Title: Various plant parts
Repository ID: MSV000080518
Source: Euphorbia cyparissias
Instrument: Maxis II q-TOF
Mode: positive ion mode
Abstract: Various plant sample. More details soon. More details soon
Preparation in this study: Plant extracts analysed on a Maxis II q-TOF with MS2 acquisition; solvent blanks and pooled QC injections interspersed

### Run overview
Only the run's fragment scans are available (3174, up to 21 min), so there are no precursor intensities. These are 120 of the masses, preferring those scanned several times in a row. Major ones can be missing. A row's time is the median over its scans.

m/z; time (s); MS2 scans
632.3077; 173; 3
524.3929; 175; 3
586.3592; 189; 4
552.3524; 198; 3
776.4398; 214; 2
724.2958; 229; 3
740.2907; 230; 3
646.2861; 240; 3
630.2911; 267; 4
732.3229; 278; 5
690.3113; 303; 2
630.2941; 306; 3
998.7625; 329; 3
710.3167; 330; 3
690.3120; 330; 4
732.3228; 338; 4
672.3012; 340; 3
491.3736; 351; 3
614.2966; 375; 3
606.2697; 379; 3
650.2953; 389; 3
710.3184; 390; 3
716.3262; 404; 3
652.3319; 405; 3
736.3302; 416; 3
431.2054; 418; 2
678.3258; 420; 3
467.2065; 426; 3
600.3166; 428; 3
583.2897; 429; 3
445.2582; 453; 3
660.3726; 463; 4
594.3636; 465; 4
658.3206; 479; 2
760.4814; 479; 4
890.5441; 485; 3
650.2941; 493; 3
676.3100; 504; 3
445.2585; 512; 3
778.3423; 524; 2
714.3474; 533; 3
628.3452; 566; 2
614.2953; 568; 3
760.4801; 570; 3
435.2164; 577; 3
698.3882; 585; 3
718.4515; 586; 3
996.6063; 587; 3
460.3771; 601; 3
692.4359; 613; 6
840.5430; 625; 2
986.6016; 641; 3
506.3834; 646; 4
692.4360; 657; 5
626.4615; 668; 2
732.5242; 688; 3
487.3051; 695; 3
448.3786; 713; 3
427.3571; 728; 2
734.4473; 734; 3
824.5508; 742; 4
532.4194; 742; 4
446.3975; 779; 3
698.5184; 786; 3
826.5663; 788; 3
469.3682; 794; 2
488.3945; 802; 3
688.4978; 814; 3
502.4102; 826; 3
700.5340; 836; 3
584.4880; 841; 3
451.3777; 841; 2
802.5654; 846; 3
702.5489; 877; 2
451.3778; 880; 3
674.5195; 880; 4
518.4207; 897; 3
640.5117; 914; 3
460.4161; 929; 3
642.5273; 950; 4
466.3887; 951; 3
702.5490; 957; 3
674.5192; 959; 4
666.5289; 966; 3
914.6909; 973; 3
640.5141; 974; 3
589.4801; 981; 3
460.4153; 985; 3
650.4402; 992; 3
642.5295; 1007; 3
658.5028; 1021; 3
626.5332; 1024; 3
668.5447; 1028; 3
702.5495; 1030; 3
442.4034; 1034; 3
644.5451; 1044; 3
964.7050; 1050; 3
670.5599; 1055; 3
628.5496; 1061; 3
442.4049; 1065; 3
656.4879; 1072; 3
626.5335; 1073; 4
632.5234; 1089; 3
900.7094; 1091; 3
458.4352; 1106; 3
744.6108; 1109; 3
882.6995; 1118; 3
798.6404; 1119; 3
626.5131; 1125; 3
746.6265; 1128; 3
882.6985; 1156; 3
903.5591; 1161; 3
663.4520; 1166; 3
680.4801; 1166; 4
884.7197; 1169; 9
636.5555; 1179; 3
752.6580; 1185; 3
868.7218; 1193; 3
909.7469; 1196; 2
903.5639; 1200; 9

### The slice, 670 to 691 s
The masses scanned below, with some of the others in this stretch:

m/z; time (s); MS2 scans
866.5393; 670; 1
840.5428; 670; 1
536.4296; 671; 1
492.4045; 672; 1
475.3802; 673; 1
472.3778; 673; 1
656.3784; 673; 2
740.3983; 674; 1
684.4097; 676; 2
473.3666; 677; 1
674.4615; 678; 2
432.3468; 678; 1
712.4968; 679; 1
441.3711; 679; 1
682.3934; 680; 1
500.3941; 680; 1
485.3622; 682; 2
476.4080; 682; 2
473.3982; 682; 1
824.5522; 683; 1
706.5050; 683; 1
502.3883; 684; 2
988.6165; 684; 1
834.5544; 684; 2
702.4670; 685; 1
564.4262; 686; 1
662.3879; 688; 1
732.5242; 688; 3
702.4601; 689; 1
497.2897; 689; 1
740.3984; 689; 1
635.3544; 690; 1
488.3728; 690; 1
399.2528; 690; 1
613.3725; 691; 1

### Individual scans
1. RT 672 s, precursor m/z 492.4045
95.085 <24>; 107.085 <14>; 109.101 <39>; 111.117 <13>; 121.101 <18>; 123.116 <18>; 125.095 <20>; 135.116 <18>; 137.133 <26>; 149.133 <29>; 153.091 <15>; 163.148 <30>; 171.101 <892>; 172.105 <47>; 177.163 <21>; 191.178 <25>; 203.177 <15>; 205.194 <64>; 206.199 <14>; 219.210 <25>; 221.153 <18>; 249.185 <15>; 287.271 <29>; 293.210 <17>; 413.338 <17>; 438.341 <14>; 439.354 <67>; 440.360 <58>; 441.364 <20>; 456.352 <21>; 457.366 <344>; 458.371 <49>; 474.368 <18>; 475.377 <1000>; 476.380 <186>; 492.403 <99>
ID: C30H54NO4+; most likely C30H50O4 as [M+NH4]+. No structure assigned.
Peaks:
m/z 492.403 C30H54NO4+ precursor
m/z 475.377 C30H51O4+ loss of NH3
m/z 457.366 C30H49O3+ loss of H2O + NH3
m/z 439.354 C30H47O2+ loss of 2 H2O + NH3
m/z 205.194 C15H25+
m/z 171.101 C9H15O3+

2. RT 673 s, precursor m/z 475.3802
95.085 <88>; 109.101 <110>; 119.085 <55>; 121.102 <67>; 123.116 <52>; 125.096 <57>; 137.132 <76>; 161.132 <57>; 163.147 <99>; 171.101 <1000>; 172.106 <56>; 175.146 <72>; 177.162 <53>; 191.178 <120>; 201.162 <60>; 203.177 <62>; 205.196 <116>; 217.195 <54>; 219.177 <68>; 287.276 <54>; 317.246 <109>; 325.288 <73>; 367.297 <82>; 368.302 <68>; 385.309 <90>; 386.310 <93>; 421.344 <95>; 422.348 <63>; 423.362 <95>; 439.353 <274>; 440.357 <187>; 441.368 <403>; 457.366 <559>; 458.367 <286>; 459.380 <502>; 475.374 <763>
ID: The ion is C30H51O4+. A better scan would help confirm this.
Peaks:
m/z 475.374 C30H51O4+ precursor
m/z 457.366 C30H49O3+ loss of H2O
m/z 439.353 C30H47O2+ loss of 2 H2O
m/z 421.344 C30H45O+ loss of 3 H2O
m/z 385.309 C26H41O2+ loss of C4H10O2
m/z 325.288 C24H37+ loss of C6H14O4
m/z 317.246 C21H33O2+ loss of C9H18O2
m/z 287.276 C21H35+ loss of C9H16O4
m/z 217.195 C16H25+
m/z 205.196 C15H25+
m/z 203.177 C15H23+
m/z 201.162 C15H21+
m/z 191.178 C14H23+
m/z 177.162 C13H21+
m/z 175.146 C13H19+
m/z 171.101 C9H15O3+
m/z 163.147 C12H19+
m/z 161.132 C12H17+
m/z 137.132 C10H17+
m/z 125.096 C8H13O+
m/z 123.116 C9H15+
m/z 119.085 C9H11+
m/z 109.101 C8H13+
m/z 95.085 C7H11+
Possible structures for C30H50O4 [M+H]+ (probability):
16% eichlerianic acid, C=C(C)C1CCC2(C)C(CCC3C(C4(C)CCC(C(C)(C)O)O4)CCC32C)C1(C)CCC(=O)O
84% none of these

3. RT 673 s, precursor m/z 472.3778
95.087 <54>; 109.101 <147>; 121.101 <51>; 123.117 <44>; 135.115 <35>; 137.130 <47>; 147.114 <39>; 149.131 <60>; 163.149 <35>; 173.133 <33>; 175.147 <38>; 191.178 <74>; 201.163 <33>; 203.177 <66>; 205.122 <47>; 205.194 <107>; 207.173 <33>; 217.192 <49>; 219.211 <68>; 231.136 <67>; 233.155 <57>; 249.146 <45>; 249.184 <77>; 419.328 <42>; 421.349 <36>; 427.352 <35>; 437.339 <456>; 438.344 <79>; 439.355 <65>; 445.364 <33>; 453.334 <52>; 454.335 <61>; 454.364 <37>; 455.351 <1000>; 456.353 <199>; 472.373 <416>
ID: C30H50NO3+; most likely C30H46O3 as [M+NH4]+. No structure assigned.
Peaks:
m/z 472.373 C30H50NO3+ precursor
m/z 455.351 C30H47O3+ loss of NH3
m/z 437.339 C30H45O2+ loss of H2O + NH3
m/z 419.328 C30H43O+ loss of 2 H2O + NH3
m/z 249.184 C16H25O2+
m/z 249.146 C15H21O3+
m/z 233.155 C15H21O2+
m/z 231.136 C15H19O2+
m/z 219.211 C16H27+
m/z 205.194 C15H25+
m/z 205.122 C13H17O2+
m/z 203.177 C15H23+
m/z 191.178 C14H23+
m/z 149.131 C11H17+
m/z 123.117 C9H15+
m/z 109.101 C8H13+
m/z 95.087 C7H11+

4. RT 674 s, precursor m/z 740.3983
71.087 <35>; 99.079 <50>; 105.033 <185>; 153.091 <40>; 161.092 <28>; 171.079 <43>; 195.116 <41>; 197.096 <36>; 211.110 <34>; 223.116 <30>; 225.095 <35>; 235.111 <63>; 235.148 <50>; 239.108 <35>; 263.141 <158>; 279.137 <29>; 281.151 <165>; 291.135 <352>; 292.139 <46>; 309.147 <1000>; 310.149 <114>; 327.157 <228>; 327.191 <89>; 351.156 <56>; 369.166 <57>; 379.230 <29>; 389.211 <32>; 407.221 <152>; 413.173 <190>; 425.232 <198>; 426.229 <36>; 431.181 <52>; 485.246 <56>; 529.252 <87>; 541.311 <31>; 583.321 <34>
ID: C41H58NO11+; most likely C41H54O11 as [M+NH4]+. No structure assigned. Likely class: Prenol lipids.
Peaks:
m/z 431.181 C27H27O5+
m/z 407.221 C26H31O4+
m/z 351.156 C22H23O4+
m/z 327.191 C21H27O3+
m/z 327.157 C20H23O4+
m/z 309.147 C20H21O3+
m/z 291.135 C20H19O2+
m/z 281.151 C19H21O2+
m/z 263.141 C19H19O+
m/z 235.148 C18H19+
m/z 235.111 C17H15O+
m/z 195.116 C15H15+
m/z 171.079 C12H11O+
m/z 105.033 C7H5O+
m/z 99.079 C6H11O+

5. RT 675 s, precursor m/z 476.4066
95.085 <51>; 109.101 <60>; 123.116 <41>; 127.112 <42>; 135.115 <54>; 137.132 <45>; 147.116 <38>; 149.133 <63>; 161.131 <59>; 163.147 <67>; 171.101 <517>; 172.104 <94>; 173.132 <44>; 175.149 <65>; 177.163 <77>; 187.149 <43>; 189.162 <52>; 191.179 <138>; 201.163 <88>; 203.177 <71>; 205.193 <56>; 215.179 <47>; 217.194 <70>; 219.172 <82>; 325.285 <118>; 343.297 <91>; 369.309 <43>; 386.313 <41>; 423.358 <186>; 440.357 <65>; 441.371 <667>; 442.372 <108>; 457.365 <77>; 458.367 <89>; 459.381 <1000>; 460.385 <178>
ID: C30H54NO3+; most likely C30H50O3 as [M+NH4]+. No structure assigned.
Peaks:
m/z 459.381 C30H51O3+ loss of NH3
m/z 441.371 C30H49O2+ loss of H2O + NH3
m/z 423.358 C30H47O+ loss of 2 H2O + NH3
m/z 343.297 C24H39O+ loss of C6H15NO2
m/z 219.172 C15H23O+
m/z 217.194 C16H25+
m/z 215.179 C16H23+
m/z 205.193 C15H25+
m/z 203.177 C15H23+
m/z 201.163 C15H21+
m/z 191.179 C14H23+
m/z 189.162 C14H21+
m/z 187.149 C14H19+
m/z 177.163 C13H21+
m/z 175.149 C13H19+
m/z 173.132 C13H17+
m/z 171.101 C9H15O3+
m/z 163.147 C12H19+
m/z 161.131 C12H17+
m/z 149.133 C11H17+
m/z 137.132 C10H17+
m/z 135.115 C10H15+
m/z 127.112 C8H15O+
m/z 123.116 C9H15+
m/z 109.101 C8H13+
m/z 95.085 C7H11+

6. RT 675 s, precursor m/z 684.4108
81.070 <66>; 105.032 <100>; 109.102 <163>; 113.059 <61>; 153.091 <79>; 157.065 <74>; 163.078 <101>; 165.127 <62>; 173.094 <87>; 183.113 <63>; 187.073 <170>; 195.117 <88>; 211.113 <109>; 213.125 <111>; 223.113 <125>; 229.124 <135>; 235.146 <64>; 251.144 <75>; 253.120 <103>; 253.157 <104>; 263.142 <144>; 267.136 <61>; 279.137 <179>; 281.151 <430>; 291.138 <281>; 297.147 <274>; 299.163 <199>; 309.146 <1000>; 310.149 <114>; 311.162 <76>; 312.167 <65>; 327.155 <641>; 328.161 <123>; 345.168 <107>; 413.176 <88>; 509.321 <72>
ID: Ranked ion formulas (unconfirmed): C39H58NO9+, score 0.12. Small ions: 109.102 C8H13+, 81.070 C6H9+.

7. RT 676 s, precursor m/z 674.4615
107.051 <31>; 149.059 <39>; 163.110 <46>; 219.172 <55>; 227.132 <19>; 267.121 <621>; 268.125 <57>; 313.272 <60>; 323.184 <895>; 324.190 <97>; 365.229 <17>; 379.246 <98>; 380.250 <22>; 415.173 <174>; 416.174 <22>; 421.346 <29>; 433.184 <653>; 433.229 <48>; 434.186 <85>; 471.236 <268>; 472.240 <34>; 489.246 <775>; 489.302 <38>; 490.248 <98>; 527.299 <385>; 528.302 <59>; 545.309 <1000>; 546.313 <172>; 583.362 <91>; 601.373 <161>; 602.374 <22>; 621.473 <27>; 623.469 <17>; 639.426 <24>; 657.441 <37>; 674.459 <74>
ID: [M+NH4]+ of C39H60O8; a weak lead is CC(C)(C)c1cc(CCC(=O)OCC(CO)(CO)COC(=O)CCc2cc(C(C)(C)C)c(O)c(C(C)(C)C)c2)cc(C(C)(C)C)c1O or something close to it. Likely class: Benzene and substituted derivatives.
Peaks:
m/z 674.459 C39H64NO8+ precursor
m/z 601.373 C35H53O8+ loss of C4H11N
m/z 545.309 C31H45O8+ loss of C8H19N
m/z 489.246 C27H37O8+ loss of C12H27N
m/z 433.184 C23H29O8+
m/z 379.246 C22H35O5+
m/z 323.184 C18H27O5+
m/z 313.272 C19H37O3+
m/z 267.121 C14H19O5+
m/z 219.172 C15H23O+
m/z 163.110 C11H15O+
Possible structures for C39H60O8 [M+NH4]+ (probability):
43% CC(C)(C)c1cc(CCC(=O)OCC(CO)(CO)COC(=O)CCc2cc(C(C)(C)C)c(O)c(C(C)(C)C)c2)cc(C(C)(C)C)c1O
57% none of these

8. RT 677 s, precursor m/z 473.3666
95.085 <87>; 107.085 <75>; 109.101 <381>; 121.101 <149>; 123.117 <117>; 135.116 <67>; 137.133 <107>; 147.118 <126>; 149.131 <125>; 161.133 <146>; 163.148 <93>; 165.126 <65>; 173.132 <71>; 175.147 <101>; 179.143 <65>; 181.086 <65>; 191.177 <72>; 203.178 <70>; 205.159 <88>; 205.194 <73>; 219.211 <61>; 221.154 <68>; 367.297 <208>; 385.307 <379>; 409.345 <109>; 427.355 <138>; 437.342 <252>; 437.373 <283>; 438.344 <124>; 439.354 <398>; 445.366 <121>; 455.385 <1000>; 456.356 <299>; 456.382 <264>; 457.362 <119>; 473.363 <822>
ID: Best ion formula, uncertain: C30H49O4+.
Peaks:
m/z 473.363 C30H49O4+ precursor
m/z 445.366 C29H49O3+ loss of CO
m/z 437.342 C30H45O2+ loss of 2 H2O
m/z 427.355 C29H47O2+ loss of CH2O2
m/z 409.345 C29H45O+ loss of CH2O2 + H2O
m/z 385.307 C26H41O2+ loss of C4H8O2
m/z 367.297 C26H39O+ loss of C4H10O3
m/z 221.154 C14H21O2+
m/z 219.211 C16H27+
m/z 205.194 C15H25+
m/z 205.159 C14H21O+
m/z 203.178 C15H23+
m/z 191.177 C14H23+
m/z 181.086 C10H13O3+
m/z 179.143 C12H19O+
m/z 175.147 C13H19+
m/z 173.132 C13H17+
m/z 165.126 C11H17O+
m/z 163.148 C12H19+
m/z 161.133 C12H17+
m/z 149.131 C11H17+
m/z 147.118 C11H15+
m/z 137.133 C10H17+
m/z 135.116 C10H15+
m/z 123.117 C9H15+
m/z 109.101 C8H13+
m/z 107.085 C8H11+
m/z 95.085 C7H11+

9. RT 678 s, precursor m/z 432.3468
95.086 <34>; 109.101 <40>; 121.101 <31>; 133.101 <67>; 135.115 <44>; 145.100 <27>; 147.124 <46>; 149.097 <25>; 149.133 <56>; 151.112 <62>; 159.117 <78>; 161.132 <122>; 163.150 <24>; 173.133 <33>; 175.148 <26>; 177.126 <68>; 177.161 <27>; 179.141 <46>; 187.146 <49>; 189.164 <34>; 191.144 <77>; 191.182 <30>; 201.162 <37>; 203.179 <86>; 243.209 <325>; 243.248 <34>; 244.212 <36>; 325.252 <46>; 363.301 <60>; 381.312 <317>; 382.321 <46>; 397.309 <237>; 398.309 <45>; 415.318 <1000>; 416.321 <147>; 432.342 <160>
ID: Best ion formula, uncertain: C27H46NO3+.
Peaks:
m/z 432.342 C27H46NO3+ precursor
m/z 415.318 C27H43O3+ loss of NH3
m/z 398.309 C26H40NO2+
m/z 397.309 C27H41O2+ loss of H2O + NH3
m/z 243.209 C18H27+ loss of C9H19NO3
m/z 203.179 C15H23+
m/z 191.144 C13H19O+
m/z 187.146 C14H19+
m/z 179.141 C12H19O+
m/z 177.126 C12H17O+
m/z 161.132 C12H17+
m/z 159.117 C12H15+
m/z 151.112 C10H15O+
m/z 149.133 C11H17+
m/z 135.115 C10H15+

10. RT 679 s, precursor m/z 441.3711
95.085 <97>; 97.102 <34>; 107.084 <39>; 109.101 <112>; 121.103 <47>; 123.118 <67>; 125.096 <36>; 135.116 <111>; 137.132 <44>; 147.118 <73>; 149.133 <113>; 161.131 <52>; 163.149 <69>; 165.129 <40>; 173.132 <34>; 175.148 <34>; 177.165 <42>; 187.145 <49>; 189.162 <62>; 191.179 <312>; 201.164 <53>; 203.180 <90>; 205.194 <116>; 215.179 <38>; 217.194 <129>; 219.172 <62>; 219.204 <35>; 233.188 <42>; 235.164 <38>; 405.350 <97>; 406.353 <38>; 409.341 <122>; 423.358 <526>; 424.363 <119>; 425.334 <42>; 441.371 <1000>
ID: The ion is C30H49O2+.
Peaks:
m/z 441.371 C30H49O2+ precursor
m/z 423.358 C30H47O+ loss of H2O
m/z 409.341 C29H45O+ loss of CH4O
m/z 405.350 C30H45+ loss of 2 H2O
m/z 233.188 C16H25O+
m/z 219.172 C15H23O+
m/z 217.194 C16H25+
m/z 215.179 C16H23+
m/z 205.194 C15H25+
m/z 203.180 C15H23+
m/z 201.164 C15H21+
m/z 191.179 C14H23+
m/z 189.162 C14H21+
m/z 177.165 C13H21+
m/z 175.148 C13H19+
m/z 173.132 C13H17+
m/z 165.129 C11H17O+
m/z 163.149 C12H19+
m/z 161.131 C12H17+
m/z 149.133 C11H17+
m/z 137.132 C10H17+
m/z 135.116 C10H15+
m/z 125.096 C8H13O+
m/z 123.118 C9H15+
m/z 109.101 C8H13+
m/z 107.084 C8H11+
m/z 97.102 C7H13+
m/z 95.085 C7H11+

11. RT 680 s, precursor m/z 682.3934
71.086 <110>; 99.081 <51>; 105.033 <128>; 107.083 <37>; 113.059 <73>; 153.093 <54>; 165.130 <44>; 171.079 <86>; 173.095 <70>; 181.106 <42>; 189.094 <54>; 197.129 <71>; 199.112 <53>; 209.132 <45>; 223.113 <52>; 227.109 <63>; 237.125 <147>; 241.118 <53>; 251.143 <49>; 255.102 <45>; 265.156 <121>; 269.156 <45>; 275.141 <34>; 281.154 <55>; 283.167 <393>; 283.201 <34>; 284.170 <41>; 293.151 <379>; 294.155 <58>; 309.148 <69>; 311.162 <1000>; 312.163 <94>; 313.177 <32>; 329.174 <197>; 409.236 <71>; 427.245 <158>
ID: C39H56NO9+; most likely C39H52O9 as [M+NH4]+. No structure assigned. Likely class: Prenol lipids.
Peaks:
m/z 427.245 C26H35O5+
m/z 409.236 C26H33O4+
m/z 329.174 C20H25O4+
m/z 311.162 C20H23O3+
m/z 309.148 C20H21O3+
m/z 293.151 C20H21O2+
m/z 283.167 C19H23O2+
m/z 281.154 C19H21O2+
m/z 265.156 C19H21O+
m/z 255.102 C16H15O3+
m/z 251.143 C18H19O+
m/z 237.125 C17H17O+
m/z 223.113 C16H15O+
m/z 209.132 C16H17+
m/z 199.112 C14H15O+
m/z 181.106 C7H17O5+
m/z 173.095 C12H13O+
m/z 171.079 C12H11O+
m/z 113.059 C6H9O2+
m/z 105.033 C7H5O+
m/z 99.081 C6H11O+
m/z 71.086 C5H11+

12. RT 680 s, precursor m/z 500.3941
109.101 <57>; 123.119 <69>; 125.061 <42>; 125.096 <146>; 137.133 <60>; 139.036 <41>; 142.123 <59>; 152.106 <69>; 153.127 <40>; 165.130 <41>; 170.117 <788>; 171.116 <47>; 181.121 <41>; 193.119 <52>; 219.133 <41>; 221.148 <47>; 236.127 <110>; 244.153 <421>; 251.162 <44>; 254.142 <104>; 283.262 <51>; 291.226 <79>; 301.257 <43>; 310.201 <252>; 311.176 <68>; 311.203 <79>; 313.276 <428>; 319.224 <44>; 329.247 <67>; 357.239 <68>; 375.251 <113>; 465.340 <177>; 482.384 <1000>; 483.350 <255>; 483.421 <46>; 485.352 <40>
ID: Best ion formula, uncertain: C28H54NO6+.
Peaks:
m/z 482.384 C28H52NO5+ loss of H2O
m/z 313.276 C19H37O3+ loss of C9H17NO3
m/z 283.262 C18H35O2+
m/z 251.162 C15H23O3+
m/z 244.153 C12H22NO4+
m/z 236.127 C13H18NO3+
m/z 181.121 C11H17O2+
m/z 171.116 C13H15+
m/z 170.117 C9H16NO2+
m/z 152.106 C9H14NO+
m/z 142.123 C8H16NO+
m/z 137.133 C10H17+
m/z 125.096 C8H13O+
m/z 125.061 C7H9O2+
m/z 109.101 C8H13+

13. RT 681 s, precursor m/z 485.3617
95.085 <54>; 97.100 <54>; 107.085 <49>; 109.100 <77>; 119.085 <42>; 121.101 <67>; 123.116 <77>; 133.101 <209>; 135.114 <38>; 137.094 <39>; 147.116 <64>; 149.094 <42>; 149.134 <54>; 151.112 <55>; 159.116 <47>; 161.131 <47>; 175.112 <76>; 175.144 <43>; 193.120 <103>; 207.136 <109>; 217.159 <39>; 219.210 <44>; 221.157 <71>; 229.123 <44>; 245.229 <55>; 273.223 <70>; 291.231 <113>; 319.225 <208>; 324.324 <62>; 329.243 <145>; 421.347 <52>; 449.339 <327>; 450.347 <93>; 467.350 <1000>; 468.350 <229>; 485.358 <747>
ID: The ion is C31H49O4+.
Peaks:
m/z 485.358 C31H49O4+ precursor
m/z 467.350 C31H47O3+ loss of H2O
m/z 449.339 C31H45O2+ loss of 2 H2O
m/z 421.347 C30H45O+ loss of CH2O2 + H2O
m/z 329.243 C22H33O2+ loss of C9H16O2
m/z 319.225 C20H31O3+ loss of C11H18O
m/z 291.231 C19H31O2+ loss of C12H18O2
m/z 273.223 C19H29O+
m/z 245.229 C18H29+
m/z 229.123 C15H17O2+
m/z 219.210 C16H27+
m/z 207.136 C13H19O2+
m/z 193.120 C12H17O2+
m/z 175.112 C12H15O+
m/z 161.131 C12H17+
m/z 159.116 C12H15+
m/z 151.112 C10H15O+
m/z 149.134 C11H17+
m/z 149.094 C10H13O+
m/z 147.116 C11H15+
m/z 123.116 C9H15+
m/z 119.085 C9H11+
m/z 109.100 C8H13+
m/z 107.085 C8H11+
m/z 97.100 C7H13+
m/z 95.085 C7H11+

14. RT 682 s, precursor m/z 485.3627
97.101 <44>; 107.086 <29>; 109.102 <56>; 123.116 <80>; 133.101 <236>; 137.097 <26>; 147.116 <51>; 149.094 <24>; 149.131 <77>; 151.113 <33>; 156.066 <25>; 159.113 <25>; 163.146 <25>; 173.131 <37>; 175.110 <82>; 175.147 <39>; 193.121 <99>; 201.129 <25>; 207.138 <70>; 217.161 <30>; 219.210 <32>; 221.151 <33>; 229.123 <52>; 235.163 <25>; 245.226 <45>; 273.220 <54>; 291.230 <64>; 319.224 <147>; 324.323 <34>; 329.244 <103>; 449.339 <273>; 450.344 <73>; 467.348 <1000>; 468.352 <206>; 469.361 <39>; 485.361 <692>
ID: The ion is C31H49O4+.
Peaks:
m/z 485.361 C31H49O4+ precursor
m/z 467.348 C31H47O3+ loss of H2O
m/z 449.339 C31H45O2+ loss of 2 H2O
m/z 329.244 C22H33O2+ loss of C9H16O2
m/z 319.224 C20H31O3+ loss of C11H18O
m/z 291.230 C19H31O2+ loss of C12H18O2
m/z 273.220 C19H29O+
m/z 245.226 C18H29+
m/z 229.123 C15H17O2+
m/z 207.138 C13H19O2+
m/z 193.121 C12H17O2+
m/z 175.110 C12H15O+
m/z 149.131 C11H17+
m/z 147.116 C11H15+
m/z 123.116 C9H15+
m/z 109.102 C8H13+
m/z 97.101 C7H13+

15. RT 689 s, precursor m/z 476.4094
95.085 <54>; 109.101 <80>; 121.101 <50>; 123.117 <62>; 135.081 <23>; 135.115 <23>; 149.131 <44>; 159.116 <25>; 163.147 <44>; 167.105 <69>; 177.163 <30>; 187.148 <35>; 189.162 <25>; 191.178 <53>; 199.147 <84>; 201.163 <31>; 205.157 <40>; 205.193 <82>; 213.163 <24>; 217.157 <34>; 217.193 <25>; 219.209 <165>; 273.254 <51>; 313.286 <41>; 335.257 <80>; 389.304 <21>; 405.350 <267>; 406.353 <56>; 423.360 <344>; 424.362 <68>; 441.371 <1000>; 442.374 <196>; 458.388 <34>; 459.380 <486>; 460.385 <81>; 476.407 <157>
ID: C30H54NO3+; most likely C30H50O3 as [M+NH4]+. No structure assigned.
Peaks:
m/z 476.407 C30H54NO3+ precursor
m/z 459.380 C30H51O3+ loss of NH3
m/z 441.371 C30H49O2+ loss of H2O + NH3
m/z 423.360 C30H47O+ loss of 2 H2O + NH3
m/z 405.350 C30H45+
m/z 335.257 C21H35O3+ loss of C9H19N
m/z 313.286 C23H37+ loss of C7H17NO3
m/z 273.254 C20H33+
m/z 219.209 C16H27+
m/z 205.193 C15H25+
m/z 199.147 C15H19+
m/z 191.178 C14H23+
m/z 167.105 C10H15O2+
m/z 163.147 C12H19+
m/z 149.131 C11H17+
m/z 123.117 C9H15+
m/z 109.101 C8H13+
m/z 95.085 C7H11+

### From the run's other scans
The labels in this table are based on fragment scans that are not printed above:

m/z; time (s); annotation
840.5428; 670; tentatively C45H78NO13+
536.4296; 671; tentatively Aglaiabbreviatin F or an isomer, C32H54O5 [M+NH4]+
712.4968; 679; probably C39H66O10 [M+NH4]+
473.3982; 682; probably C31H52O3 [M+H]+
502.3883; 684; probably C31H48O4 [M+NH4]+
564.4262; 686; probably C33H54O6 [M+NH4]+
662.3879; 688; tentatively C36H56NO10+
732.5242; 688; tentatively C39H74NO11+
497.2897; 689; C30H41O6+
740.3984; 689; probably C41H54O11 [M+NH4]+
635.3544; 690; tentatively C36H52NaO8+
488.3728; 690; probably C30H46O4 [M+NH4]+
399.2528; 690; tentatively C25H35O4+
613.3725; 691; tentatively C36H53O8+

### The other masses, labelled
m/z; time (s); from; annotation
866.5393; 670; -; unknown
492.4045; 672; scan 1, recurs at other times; probably C30H50O4 [M+NH4]+ (perhaps background, or a peak's tail)
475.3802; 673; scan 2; probably C30H51O4+
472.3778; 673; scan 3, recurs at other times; probably C30H46O3 [M+NH4]+ (perhaps background, or a peak's tail)
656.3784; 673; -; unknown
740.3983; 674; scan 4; probably C41H54O11 [M+NH4]+
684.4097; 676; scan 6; unknown
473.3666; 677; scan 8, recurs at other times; tentatively C30H49O4+ (perhaps background, or a peak's tail)
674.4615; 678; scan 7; tentatively CC(C)(C)c1cc(CCC(=O)OCC(CO)(CO)COC(=O)CCc2cc(C(C)(C)C)c(O)c(C(C)(C)C)c2)cc(C(C)(C)C)c1O or an isomer, C39H60O8 [M+NH4]+, usually a lab contaminant
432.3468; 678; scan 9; tentatively C27H46NO3+
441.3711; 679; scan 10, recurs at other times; C30H49O2+ (perhaps background, or a peak's tail)
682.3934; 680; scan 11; probably C39H52O9 [M+NH4]+
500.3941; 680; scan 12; tentatively C28H54NO6+
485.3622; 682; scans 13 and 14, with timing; probably [M+H]+ of the molecule that gives 502.3883 (C31H48O4)
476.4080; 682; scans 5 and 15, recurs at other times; probably C30H50O3 [M+NH4]+ (perhaps background, or a peak's tail)
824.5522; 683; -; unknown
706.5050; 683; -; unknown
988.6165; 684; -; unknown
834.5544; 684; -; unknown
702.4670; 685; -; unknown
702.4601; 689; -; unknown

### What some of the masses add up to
- At 684 s, 2 masses probably come from one molecule, C31H48O4: 502.3883 [M+NH4]+ and 485.3622 [M+H]+.